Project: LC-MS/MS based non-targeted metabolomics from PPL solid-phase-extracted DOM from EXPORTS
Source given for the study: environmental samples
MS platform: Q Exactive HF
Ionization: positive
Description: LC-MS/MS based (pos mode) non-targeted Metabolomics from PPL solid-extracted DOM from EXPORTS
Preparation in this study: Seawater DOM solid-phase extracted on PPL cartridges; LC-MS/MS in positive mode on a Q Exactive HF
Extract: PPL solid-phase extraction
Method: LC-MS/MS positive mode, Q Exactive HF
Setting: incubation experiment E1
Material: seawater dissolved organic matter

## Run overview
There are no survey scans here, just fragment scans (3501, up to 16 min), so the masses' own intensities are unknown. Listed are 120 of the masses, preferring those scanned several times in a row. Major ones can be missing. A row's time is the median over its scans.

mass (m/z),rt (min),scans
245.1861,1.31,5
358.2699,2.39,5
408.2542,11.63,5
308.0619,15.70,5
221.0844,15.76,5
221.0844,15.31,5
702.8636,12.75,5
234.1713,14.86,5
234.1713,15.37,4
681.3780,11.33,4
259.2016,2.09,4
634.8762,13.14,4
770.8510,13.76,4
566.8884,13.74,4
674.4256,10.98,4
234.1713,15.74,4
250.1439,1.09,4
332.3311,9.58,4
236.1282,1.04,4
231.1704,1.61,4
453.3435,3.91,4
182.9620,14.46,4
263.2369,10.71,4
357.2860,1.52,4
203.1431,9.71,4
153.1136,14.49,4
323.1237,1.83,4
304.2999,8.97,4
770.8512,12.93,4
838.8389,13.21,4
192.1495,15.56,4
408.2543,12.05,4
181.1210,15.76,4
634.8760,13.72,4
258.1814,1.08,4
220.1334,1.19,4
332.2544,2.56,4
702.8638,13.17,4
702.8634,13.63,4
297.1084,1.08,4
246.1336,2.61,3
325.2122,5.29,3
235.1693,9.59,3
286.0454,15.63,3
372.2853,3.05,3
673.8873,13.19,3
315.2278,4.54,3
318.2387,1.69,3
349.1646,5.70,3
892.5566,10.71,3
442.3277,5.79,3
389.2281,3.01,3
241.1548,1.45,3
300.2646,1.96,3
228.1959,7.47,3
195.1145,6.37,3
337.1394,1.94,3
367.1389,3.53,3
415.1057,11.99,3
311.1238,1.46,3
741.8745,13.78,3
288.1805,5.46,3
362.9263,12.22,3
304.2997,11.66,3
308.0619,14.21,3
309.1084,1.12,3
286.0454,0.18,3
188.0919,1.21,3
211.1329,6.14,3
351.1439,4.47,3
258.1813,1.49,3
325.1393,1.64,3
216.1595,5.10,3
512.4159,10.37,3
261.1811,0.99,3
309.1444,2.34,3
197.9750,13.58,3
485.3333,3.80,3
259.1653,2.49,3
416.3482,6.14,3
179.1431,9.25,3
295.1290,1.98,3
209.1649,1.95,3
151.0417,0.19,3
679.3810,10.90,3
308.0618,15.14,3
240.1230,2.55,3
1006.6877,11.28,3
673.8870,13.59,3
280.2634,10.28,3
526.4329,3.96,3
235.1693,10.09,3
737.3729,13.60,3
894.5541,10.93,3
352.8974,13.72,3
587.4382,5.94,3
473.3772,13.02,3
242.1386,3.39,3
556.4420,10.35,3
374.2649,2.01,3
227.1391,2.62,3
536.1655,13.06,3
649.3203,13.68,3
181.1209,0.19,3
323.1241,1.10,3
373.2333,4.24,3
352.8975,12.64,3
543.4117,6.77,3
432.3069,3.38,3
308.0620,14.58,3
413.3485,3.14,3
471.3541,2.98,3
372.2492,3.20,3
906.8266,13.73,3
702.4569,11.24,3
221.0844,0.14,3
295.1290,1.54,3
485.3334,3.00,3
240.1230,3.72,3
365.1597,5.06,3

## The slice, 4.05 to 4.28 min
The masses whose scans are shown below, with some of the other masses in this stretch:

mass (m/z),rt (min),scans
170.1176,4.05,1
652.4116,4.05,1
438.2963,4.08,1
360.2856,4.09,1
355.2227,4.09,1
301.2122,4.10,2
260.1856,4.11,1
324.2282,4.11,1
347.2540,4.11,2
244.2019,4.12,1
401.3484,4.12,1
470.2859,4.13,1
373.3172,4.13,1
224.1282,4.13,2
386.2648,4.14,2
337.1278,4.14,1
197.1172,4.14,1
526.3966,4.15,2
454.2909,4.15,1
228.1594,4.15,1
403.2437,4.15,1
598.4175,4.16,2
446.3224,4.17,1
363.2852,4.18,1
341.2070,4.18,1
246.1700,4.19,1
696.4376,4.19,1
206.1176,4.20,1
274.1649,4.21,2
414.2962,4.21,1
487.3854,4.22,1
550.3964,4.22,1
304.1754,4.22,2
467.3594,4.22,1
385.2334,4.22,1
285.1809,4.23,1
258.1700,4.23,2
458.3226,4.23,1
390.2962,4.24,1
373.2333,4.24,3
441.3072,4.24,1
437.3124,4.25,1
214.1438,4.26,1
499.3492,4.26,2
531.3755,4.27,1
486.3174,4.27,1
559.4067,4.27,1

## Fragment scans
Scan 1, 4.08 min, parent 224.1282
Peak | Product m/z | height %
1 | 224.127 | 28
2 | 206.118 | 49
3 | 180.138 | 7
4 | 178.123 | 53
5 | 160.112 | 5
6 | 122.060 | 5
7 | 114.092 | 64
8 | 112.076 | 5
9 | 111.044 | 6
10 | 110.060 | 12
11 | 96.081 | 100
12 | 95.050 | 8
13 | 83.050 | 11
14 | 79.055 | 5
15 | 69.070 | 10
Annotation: Ion formula C12H18NO3+; adduct and structure open. Estimated probability 1.00.
Peaks:
  224.127 = C12H18NO3+ (precursor)
  206.118 = C12H16NO2+ loss of H2O
  180.138 = C11H18NO+ loss of CO2
  178.123 = C11H16NO+ loss of CH2O2
  160.112 = C11H14N+ loss of CH2O2 + H2O
  122.060 = C7H8NO+ loss of C5H10O2
  114.092 = C6H12NO+ loss of C6H6O2
  112.076 = C6H10NO+ loss of C6H8O2
  111.044 = C6H7O2+ loss of C6H11NO
  110.060 = C6H8NO+ loss of C6H10O2
  96.081 = C6H10N+ loss of C6H8O3
  95.050 = C6H7O+ loss of C6H11NO2
  83.050 = C5H7O+ loss of C7H11NO2
  79.055 = C6H7+ loss of C6H11NO3
  69.070 = C5H9+ loss of C7H9NO3

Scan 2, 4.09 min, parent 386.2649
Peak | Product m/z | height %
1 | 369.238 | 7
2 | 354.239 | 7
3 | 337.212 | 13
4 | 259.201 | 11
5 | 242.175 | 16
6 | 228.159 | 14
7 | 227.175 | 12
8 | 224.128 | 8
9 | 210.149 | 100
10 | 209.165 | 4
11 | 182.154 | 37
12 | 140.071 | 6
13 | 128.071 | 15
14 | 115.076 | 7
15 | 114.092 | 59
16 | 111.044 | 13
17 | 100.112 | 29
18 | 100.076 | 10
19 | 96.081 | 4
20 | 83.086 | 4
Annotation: Likely formula C19H35N3O5 ([M+H]+, ion C19H36N3O5+). Estimated probability 0.91.
Peaks:
  354.239 = C18H32N3O4+ loss of CH4O
  259.201 = C13H27N2O3+ loss of C6H9NO2
  242.175 = C13H24NO3+ loss of C6H12N2O2
  228.159 = C12H22NO3+ loss of C7H14N2O2
  227.175 = C12H23N2O2+ loss of C7H13NO3
  224.128 = C12H18NO3+ loss of C7H18N2O2
  210.149 = C12H20NO2+ loss of C7H16N2O3
  209.165 = C12H21N2O+ loss of C7H15NO4
  182.154 = C11H20NO+
  140.071 = C7H10NO2+
  128.071 = C6H10NO2+
  115.076 = C6H11O2+
  114.092 = C6H12NO+
  111.044 = C6H7O2+
  100.112 = C6H14N+
  100.076 = C5H10NO+
  96.081 = C6H10N+
  83.086 = C6H11+

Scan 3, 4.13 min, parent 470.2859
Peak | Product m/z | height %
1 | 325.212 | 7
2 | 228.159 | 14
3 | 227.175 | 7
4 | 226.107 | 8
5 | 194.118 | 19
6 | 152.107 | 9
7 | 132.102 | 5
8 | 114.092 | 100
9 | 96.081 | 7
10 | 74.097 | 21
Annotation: Small ions: 152.107 C9H14NO+, 114.092 C6H12NO+, 96.081 C6H10N+, 74.097 C4H12N+. Formula candidates: C23H40N3O7+, score 0.23. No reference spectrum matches.

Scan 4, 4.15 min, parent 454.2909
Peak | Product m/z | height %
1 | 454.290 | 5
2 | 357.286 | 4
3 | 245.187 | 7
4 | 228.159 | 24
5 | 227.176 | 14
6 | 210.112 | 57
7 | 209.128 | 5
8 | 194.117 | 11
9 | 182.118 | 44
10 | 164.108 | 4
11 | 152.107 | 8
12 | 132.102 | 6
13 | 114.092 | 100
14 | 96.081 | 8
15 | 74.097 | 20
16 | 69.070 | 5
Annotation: Likely formula C23H39N3O6 ([M+H]+, ion C23H40N3O6+). Estimated probability 0.71.
Peaks:
  454.290 = C23H40N3O6+ (precursor)
  245.187 = C12H25N2O3+
  228.159 = C12H22NO3+
  227.176 = C12H23N2O2+
  210.112 = C11H16NO3+
  209.128 = C11H17N2O2+
  194.117 = C11H16NO2+
  182.118 = C10H16NO2+
  164.108 = C10H14NO+
  152.107 = C9H14NO+
  132.102 = C6H14NO2+
  114.092 = C6H12NO+
  96.081 = C6H10N+
  74.097 = C4H12N+
  69.070 = C5H9+
Candidates for C23H39N3O6 [M+H]+, with the chance of each:
  CC1CC(=O)N(CCCCCC(=O)NCCCCCC(=O)NCCCCCC(=O)O)C1=O (in silico) 11%
  not listed 89%

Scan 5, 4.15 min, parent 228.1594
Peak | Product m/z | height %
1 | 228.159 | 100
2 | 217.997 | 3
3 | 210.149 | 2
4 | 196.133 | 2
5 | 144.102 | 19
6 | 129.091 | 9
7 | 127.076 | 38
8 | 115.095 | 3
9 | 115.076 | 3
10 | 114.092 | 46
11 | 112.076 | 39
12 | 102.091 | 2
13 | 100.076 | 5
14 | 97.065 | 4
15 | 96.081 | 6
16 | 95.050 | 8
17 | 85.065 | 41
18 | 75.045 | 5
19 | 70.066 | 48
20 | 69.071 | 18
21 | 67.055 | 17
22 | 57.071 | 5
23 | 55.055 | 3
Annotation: Ion formula C12H22NO3+; adduct and structure open. Estimated probability 1.00.
Peaks:
  228.159 = C12H22NO3+ (precursor)
  210.149 = C12H20NO2+ loss of H2O
  144.102 = C7H14NO2+ loss of C5H8O
  129.091 = C7H13O2+ loss of C5H9NO
  127.076 = C7H11O2+ loss of C5H11NO
  115.076 = C6H11O2+ loss of C6H11NO
  114.092 = C6H12NO+ loss of C6H10O2
  112.076 = C6H10NO+ loss of C6H12O2
  102.091 = C5H12NO+ loss of C7H10O2
  100.076 = C5H10NO+ loss of C7H12O2
  97.065 = C6H9O+ loss of C6H13NO2
  96.081 = C6H10N+ loss of C6H12O3
  95.050 = C6H7O+ loss of C6H15NO2
  85.065 = C5H9O+ loss of C7H13NO2
  75.045 = C3H7O2+ loss of C9H15NO
  70.066 = C4H8N+ loss of C8H14O3
  69.071 = C5H9+ loss of C7H13NO3
  67.055 = C5H7+ loss of C7H15NO3
  57.071 = C4H9+ loss of C8H13NO3
  55.055 = C4H7+ loss of C8H15NO3

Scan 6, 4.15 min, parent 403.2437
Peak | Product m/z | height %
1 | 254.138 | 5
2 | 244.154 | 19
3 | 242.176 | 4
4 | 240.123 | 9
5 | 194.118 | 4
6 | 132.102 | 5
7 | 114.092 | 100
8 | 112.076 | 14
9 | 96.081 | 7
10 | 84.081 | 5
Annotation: Likely formula C19H34N2O7 ([M+H]+, ion C19H35N2O7+). Estimated probability 0.97.
Peaks:
  244.154 = C12H22NO4+ loss of C7H13NO3
  242.176 = C13H24NO3+ loss of C6H11NO4
  240.123 = C12H18NO4+ loss of C7H17NO3
  194.118 = C11H16NO2+
  132.102 = C6H14NO2+
  114.092 = C6H12NO+
  112.076 = C6H10NO+
  96.081 = C6H10N+
  84.081 = C5H10N+

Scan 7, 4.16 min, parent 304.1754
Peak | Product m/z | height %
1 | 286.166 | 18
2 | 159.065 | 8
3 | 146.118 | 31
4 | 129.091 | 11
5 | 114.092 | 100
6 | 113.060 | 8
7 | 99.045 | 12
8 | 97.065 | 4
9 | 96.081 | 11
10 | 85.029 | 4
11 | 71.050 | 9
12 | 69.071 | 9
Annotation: Likely formula C14H25NO6 ([M+H]+, ion C14H26NO6+). Estimated probability 0.99. Likely class: Fatty Acyls.
Peaks:
  286.166 = C14H24NO5+ loss of H2O
  159.065 = C7H11O4+ loss of C7H15NO2
  146.118 = C7H16NO2+ loss of C7H10O4
  129.091 = C7H13O2+ loss of C7H13NO4
  114.092 = C6H12NO+ loss of C8H14O5
  113.060 = C6H9O2+ loss of C8H17NO4
  99.045 = C5H7O2+
  97.065 = C6H9O+
  96.081 = C6H10N+
  85.029 = C4H5O2+
  71.050 = C4H7O+
  69.071 = C5H9+

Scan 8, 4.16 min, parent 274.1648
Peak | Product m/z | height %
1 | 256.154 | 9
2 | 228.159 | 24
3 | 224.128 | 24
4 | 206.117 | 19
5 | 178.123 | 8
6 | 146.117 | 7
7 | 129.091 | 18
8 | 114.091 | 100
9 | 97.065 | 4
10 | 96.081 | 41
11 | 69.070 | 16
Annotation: Ion formula C13H24NO5+; adduct and structure open. Estimated probability 1.00. Likely class: Fatty Acyls.
Peaks:
  256.154 = C13H22NO4+ loss of H2O
  228.159 = C12H22NO3+ loss of CH2O2
  224.128 = C12H18NO3+
  206.117 = C12H16NO2+
  178.123 = C11H16NO+
  146.117 = C7H16NO2+ loss of C6H8O3
  129.091 = C7H13O2+ loss of C6H11NO3
  114.091 = C6H12NO+ loss of C7H12O4
  97.065 = C6H9O+ loss of C7H15NO4
  96.081 = C6H10N+ loss of C7H14O5
  69.070 = C5H9+

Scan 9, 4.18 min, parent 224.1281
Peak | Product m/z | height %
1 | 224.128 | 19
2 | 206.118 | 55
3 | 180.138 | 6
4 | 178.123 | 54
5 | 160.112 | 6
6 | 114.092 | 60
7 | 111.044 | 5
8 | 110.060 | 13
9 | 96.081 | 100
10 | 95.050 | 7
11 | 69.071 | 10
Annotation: Ion formula C12H18NO3+; adduct and structure open. Estimated probability 1.00.
Peaks:
  224.128 = C12H18NO3+ (precursor)
  206.118 = C12H16NO2+ loss of H2O
  180.138 = C11H18NO+ loss of CO2
  178.123 = C11H16NO+ loss of CH2O2
  160.112 = C11H14N+ loss of CH2O2 + H2O
  114.092 = C6H12NO+ loss of C6H6O2
  111.044 = C6H7O2+ loss of C6H11NO
  110.060 = C6H8NO+ loss of C6H10O2
  96.081 = C6H10N+ loss of C6H8O3
  95.050 = C6H7O+ loss of C6H11NO2
  69.071 = C5H9+ loss of C7H9NO3

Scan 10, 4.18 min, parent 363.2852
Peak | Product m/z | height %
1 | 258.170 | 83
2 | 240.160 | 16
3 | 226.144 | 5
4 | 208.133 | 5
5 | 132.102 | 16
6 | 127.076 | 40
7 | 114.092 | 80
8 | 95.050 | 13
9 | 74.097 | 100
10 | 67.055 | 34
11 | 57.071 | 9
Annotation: Small ions: 132.102 C6H14NO2+, 127.076 C7H11O2+, 114.092 C6H12NO+, 95.050 C6H7O+, 74.097 C4H12N+. Formula candidates: C18H39N2O5+, score 0.40. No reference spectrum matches.

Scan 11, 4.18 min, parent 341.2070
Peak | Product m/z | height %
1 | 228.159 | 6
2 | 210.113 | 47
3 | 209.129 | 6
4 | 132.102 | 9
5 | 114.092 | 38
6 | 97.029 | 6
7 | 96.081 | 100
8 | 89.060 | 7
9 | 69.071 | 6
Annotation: Ion formula C17H29N2O5+; adduct and structure open. Estimated probability 0.96.
Peaks:
  228.159 = C12H22NO3+ loss of C5H7NO2
  210.113 = C11H16NO3+ loss of C6H13NO2
  209.129 = C11H17N2O2+ loss of C6H12O3
  132.102 = C6H14NO2+
  114.092 = C6H12NO+
  97.029 = C5H5O2+
  96.081 = C6H10N+
  69.071 = C5H9+

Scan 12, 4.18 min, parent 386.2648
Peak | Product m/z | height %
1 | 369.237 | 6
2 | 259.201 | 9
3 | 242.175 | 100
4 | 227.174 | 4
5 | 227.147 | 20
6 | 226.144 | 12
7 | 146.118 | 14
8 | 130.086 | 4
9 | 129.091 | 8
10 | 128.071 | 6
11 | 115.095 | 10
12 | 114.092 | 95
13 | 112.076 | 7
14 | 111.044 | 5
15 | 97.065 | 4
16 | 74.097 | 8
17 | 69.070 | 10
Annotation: Likely formula C19H35N3O5 ([M+H]+, ion C19H36N3O5+). Estimated probability 0.84. Likely class: Fatty Acyls.
Peaks:
  242.175 = C13H24NO3+ loss of C6H12N2O2
  226.144 = C12H20NO3+ loss of C7H16N2O2
  146.118 = C7H16NO2+
  130.086 = C6H12NO2+
  129.091 = C7H13O2+
  128.071 = C6H10NO2+
  114.092 = C6H12NO+
  112.076 = C6H10NO+
  111.044 = C6H7O2+
  97.065 = C6H9O+
  74.097 = C4H12N+
  69.070 = C5H9+

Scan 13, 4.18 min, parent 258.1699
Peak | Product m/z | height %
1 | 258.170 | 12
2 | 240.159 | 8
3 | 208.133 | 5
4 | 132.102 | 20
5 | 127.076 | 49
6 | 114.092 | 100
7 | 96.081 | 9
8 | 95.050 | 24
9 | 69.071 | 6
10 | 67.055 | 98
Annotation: Ion formula C13H24NO4+; adduct and structure open. Estimated probability 0.99. Likely class: Fatty Acyls.
Peaks:
  258.170 = C13H24NO4+ (precursor)
  240.159 = C13H22NO3+ loss of H2O
  208.133 = C12H18NO2+
  132.102 = C6H14NO2+ loss of C7H10O2
  127.076 = C7H11O2+ loss of C6H13NO2
  114.092 = C6H12NO+ loss of C7H12O3
  96.081 = C6H10N+ loss of C7H14O4
  95.050 = C6H7O+ loss of C7H17NO3
  69.071 = C5H9+ loss of C8H15NO4
  67.055 = C5H7+ loss of C8H17NO4

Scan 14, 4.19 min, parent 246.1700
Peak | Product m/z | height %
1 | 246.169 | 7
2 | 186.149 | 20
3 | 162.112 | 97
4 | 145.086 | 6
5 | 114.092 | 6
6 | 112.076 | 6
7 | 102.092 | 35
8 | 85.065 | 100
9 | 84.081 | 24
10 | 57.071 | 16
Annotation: Ion formula C12H24NO4+; adduct and structure open. Estimated probability 1.00.
Peaks:
  246.169 = C12H24NO4+ (precursor)
  186.149 = C10H20NO2+ loss of C2H4O2
  162.112 = C7H16NO3+ loss of C5H8O
  145.086 = C7H13O3+ loss of C5H11NO
  114.092 = C6H12NO+ loss of C6H12O3
  112.076 = C6H10NO+ loss of C6H14O3
  102.092 = C5H12NO+ loss of C7H12O3
  85.065 = C5H9O+ loss of C7H15NO3
  84.081 = C5H10N+ loss of C7H14O4
  57.071 = C4H9+ loss of C8H15NO4

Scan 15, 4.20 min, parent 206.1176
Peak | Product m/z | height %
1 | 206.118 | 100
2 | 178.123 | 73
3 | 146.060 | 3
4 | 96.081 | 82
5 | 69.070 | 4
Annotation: Ion formula C12H16NO2+; adduct and structure open. Estimated probability 0.99.
Peaks:
  206.118 = C12H16NO2+ (precursor)
  178.123 = C11H16NO+ loss of CO
  146.060 = C9H8NO+ loss of C3H8O
  96.081 = C6H10N+ loss of C6H6O2
  69.070 = C5H9+ loss of C7H7NO2

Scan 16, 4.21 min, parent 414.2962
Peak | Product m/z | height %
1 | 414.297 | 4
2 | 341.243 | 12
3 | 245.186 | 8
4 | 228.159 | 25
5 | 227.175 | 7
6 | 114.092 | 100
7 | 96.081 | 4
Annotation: Likely formula C21H39N3O5 ([M+H]+, ion C21H40N3O5+). Estimated probability 0.96. Likely class: Fatty Acyls.
Peaks:
  414.297 = C21H40N3O5+ (precursor)
  245.186 = C12H25N2O3+ loss of C9H15NO2
  228.159 = C12H22NO3+ loss of C9H18N2O2
  227.175 = C12H23N2O2+ loss of C9H17NO3
  114.092 = C6H12NO+
  96.081 = C6H10N+
Candidates for C21H39N3O5 [M+H]+, with the chance of each:
  CCC(=O)NCCCCCC(=O)NCCCCCC(=O)NCCCCCC(=O)O (in silico) 19%
  not listed 81%

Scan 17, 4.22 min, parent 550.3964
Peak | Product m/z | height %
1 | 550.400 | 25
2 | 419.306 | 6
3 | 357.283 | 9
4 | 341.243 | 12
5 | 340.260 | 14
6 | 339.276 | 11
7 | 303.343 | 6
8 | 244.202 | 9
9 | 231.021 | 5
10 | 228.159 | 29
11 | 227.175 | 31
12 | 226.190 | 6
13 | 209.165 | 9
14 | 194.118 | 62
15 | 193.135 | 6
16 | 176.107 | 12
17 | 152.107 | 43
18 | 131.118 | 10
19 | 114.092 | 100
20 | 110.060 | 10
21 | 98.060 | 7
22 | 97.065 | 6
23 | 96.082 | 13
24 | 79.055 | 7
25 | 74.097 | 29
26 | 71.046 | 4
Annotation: Likely formula C29H51N5O5 ([M+H]+, ion C29H52N5O5+). Estimated probability 0.81.
Peaks:
  550.400 = C29H52N5O5+ (precursor)
  341.243 = C16H31N5O3+•
  340.260 = C18H34N3O3+
  339.276 = C18H35N4O2+
  244.202 = C12H26N3O2+
  228.159 = C12H22NO3+
  227.175 = C12H23N2O2+
  209.165 = C12H21N2O+
  194.118 = C11H16NO2+
  193.135 = C11H17N2O+
  176.107 = C11H14NO+
  152.107 = C9H14NO+
  131.118 = C6H15N2O+
  114.092 = C6H12NO+
  110.060 = C6H8NO+
  98.060 = C5H8NO+
  97.065 = C6H9O+
  96.082 = C6H10N+
  79.055 = C6H7+
  74.097 = C4H12N+

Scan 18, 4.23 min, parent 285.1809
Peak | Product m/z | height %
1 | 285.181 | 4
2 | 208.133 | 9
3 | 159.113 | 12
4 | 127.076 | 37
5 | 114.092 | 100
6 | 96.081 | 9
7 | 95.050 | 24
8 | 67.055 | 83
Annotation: Likely formula C14H24N2O4 ([M+H]+, ion C14H25N2O4+). Estimated probability 0.75.
Peaks:
  285.181 = C14H25N2O4+ (precursor)
  208.133 = C12H18NO2+ loss of C2H7NO2
  159.113 = C7H15N2O2+ loss of C7H10O2
  127.076 = C7H11O2+ loss of C7H14N2O2
  114.092 = C6H12NO+ loss of C8H13NO3
  96.081 = C6H10N+ loss of C8H15NO4
  95.050 = C6H7O+ loss of C8H18N2O3
  67.055 = C5H7+

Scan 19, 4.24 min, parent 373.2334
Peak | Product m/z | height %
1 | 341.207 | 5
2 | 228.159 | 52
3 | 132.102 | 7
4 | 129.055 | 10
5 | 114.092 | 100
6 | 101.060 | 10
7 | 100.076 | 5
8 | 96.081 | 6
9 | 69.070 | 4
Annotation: Likely formula C18H32N2O6 ([M+H]+, ion C18H33N2O6+). Estimated probability 0.97.
Peaks:
  228.159 = C12H22NO3+ loss of C6H11NO3
  132.102 = C6H14NO2+
  129.055 = C6H9O3+
  114.092 = C6H12NO+
  101.060 = C5H9O2+
  100.076 = C5H10NO+
  96.081 = C6H10N+
  69.070 = C5H9+
Candidates for C18H32N2O6 [M+H]+, with the chance of each:
  O=C(O)CCCCCNC(=O)CCCCCNC(=O)CCCCC(=O)O (in silico) 16%
  O=C(O)CCCCCNC(=O)CCCCC(=O)NCCCCCC(=O)O 5%
  not listed 79%

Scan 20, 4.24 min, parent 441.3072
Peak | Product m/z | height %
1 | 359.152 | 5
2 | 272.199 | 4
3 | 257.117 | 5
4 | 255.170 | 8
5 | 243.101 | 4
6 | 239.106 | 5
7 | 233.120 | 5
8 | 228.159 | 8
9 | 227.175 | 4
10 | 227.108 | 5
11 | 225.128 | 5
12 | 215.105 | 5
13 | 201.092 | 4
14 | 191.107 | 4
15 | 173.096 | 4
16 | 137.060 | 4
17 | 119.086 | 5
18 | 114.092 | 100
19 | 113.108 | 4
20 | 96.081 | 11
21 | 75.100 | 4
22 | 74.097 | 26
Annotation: Best ion formula, uncertain: C22H41N4O5+. This ion alone may not settle the call. Estimated probability 0.52.
Peaks:
  255.170 = C13H23N2O3+ loss of C9H18N2O2
  239.106 = C16H15O2+
  228.159 = C12H22NO3+
  227.175 = C12H23N2O2+
  227.108 = C15H15O2+
  225.128 = C16H17O+
  201.092 = C13H13O2+
  191.107 = C12H15O2+
  173.096 = C12H13O+
  137.060 = C8H9O2+
  119.086 = C9H11+
  114.092 = C6H12NO+
  113.108 = C6H13N2+
  96.081 = C6H10N+
  74.097 = C4H12N+

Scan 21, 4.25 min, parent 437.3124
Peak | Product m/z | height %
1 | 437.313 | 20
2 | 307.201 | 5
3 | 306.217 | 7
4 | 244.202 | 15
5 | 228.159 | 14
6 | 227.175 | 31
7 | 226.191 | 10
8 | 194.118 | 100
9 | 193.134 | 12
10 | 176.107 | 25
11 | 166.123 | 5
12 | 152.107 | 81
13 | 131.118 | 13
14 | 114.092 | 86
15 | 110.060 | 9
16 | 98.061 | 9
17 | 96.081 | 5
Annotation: Likely formula C23H40N4O4 ([M+H]+, ion C23H41N4O4+). Estimated probability 0.75.
Peaks:
  437.313 = C23H41N4O4+ (precursor)
  306.217 = C17H28N3O2+ loss of C6H13NO2
  244.202 = C12H26N3O2+ loss of C11H15NO2
  228.159 = C12H22NO3+
  227.175 = C12H23N2O2+
  226.191 = C12H24N3O+
  194.118 = C11H16NO2+
  193.134 = C11H17N2O+
  176.107 = C11H14NO+
  166.123 = C10H16NO+
  152.107 = C9H14NO+
  131.118 = C6H15N2O+
  114.092 = C6H12NO+
  110.060 = C6H8NO+
  98.061 = C5H8NO+
  96.081 = C6H10N+

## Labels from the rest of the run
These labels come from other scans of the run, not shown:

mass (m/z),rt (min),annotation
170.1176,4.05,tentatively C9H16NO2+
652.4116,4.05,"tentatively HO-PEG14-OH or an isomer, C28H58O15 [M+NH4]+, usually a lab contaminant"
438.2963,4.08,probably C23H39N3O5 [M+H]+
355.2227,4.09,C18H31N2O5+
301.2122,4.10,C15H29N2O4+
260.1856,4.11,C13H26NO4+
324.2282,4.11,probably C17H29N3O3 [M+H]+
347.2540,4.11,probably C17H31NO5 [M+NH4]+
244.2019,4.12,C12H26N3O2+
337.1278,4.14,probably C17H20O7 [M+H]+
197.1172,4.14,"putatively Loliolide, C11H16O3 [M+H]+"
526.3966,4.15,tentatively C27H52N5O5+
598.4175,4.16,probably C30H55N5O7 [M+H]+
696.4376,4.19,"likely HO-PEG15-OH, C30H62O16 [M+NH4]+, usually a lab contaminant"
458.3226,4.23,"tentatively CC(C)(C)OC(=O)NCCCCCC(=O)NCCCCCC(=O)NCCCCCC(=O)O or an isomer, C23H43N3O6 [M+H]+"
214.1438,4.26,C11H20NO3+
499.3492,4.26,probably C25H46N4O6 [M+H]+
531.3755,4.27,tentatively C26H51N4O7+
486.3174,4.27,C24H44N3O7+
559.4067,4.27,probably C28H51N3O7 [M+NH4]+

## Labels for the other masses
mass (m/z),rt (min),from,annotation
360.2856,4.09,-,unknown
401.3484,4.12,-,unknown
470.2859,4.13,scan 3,unknown
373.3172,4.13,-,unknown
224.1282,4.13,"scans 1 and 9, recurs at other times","C12H18NO3+ (perhaps background, or a peak's tail)"
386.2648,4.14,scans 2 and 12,probably C19H35N3O5 [M+H]+
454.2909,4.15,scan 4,probably C23H39N3O6 [M+H]+
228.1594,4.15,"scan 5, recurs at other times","C12H22NO3+ (perhaps background, or a peak's tail)"
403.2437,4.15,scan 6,probably C19H34N2O7 [M+H]+
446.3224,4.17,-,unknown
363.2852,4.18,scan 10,unknown
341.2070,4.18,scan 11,C17H29N2O5+
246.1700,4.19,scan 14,C12H24NO4+
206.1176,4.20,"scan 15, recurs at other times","C12H16NO2+ (perhaps background, or a peak's tail)"
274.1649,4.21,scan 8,C13H24NO5+
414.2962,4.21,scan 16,probably C21H39N3O5 [M+H]+
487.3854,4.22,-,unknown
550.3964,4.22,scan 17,probably C29H51N5O5 [M+H]+
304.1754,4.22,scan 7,probably C14H25NO6 [M+H]+
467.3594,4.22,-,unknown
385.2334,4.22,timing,probably [M+H-H2O]+ of the molecule that gives 403.2437 (C19H34N2O7)
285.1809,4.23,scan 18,probably C14H24N2O4 [M+H]+
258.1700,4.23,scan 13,C13H24NO4+
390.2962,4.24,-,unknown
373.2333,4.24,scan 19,probably C18H32N2O6 [M+H]+
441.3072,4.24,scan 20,tentatively C22H41N4O5+
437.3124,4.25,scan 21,probably C23H40N4O4 [M+H]+

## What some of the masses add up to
- At 4.15 min, 2 masses probably come from one molecule, C19H34N2O7: 403.2437 [M+H]+ and 385.2334 [M+H-H2O]+.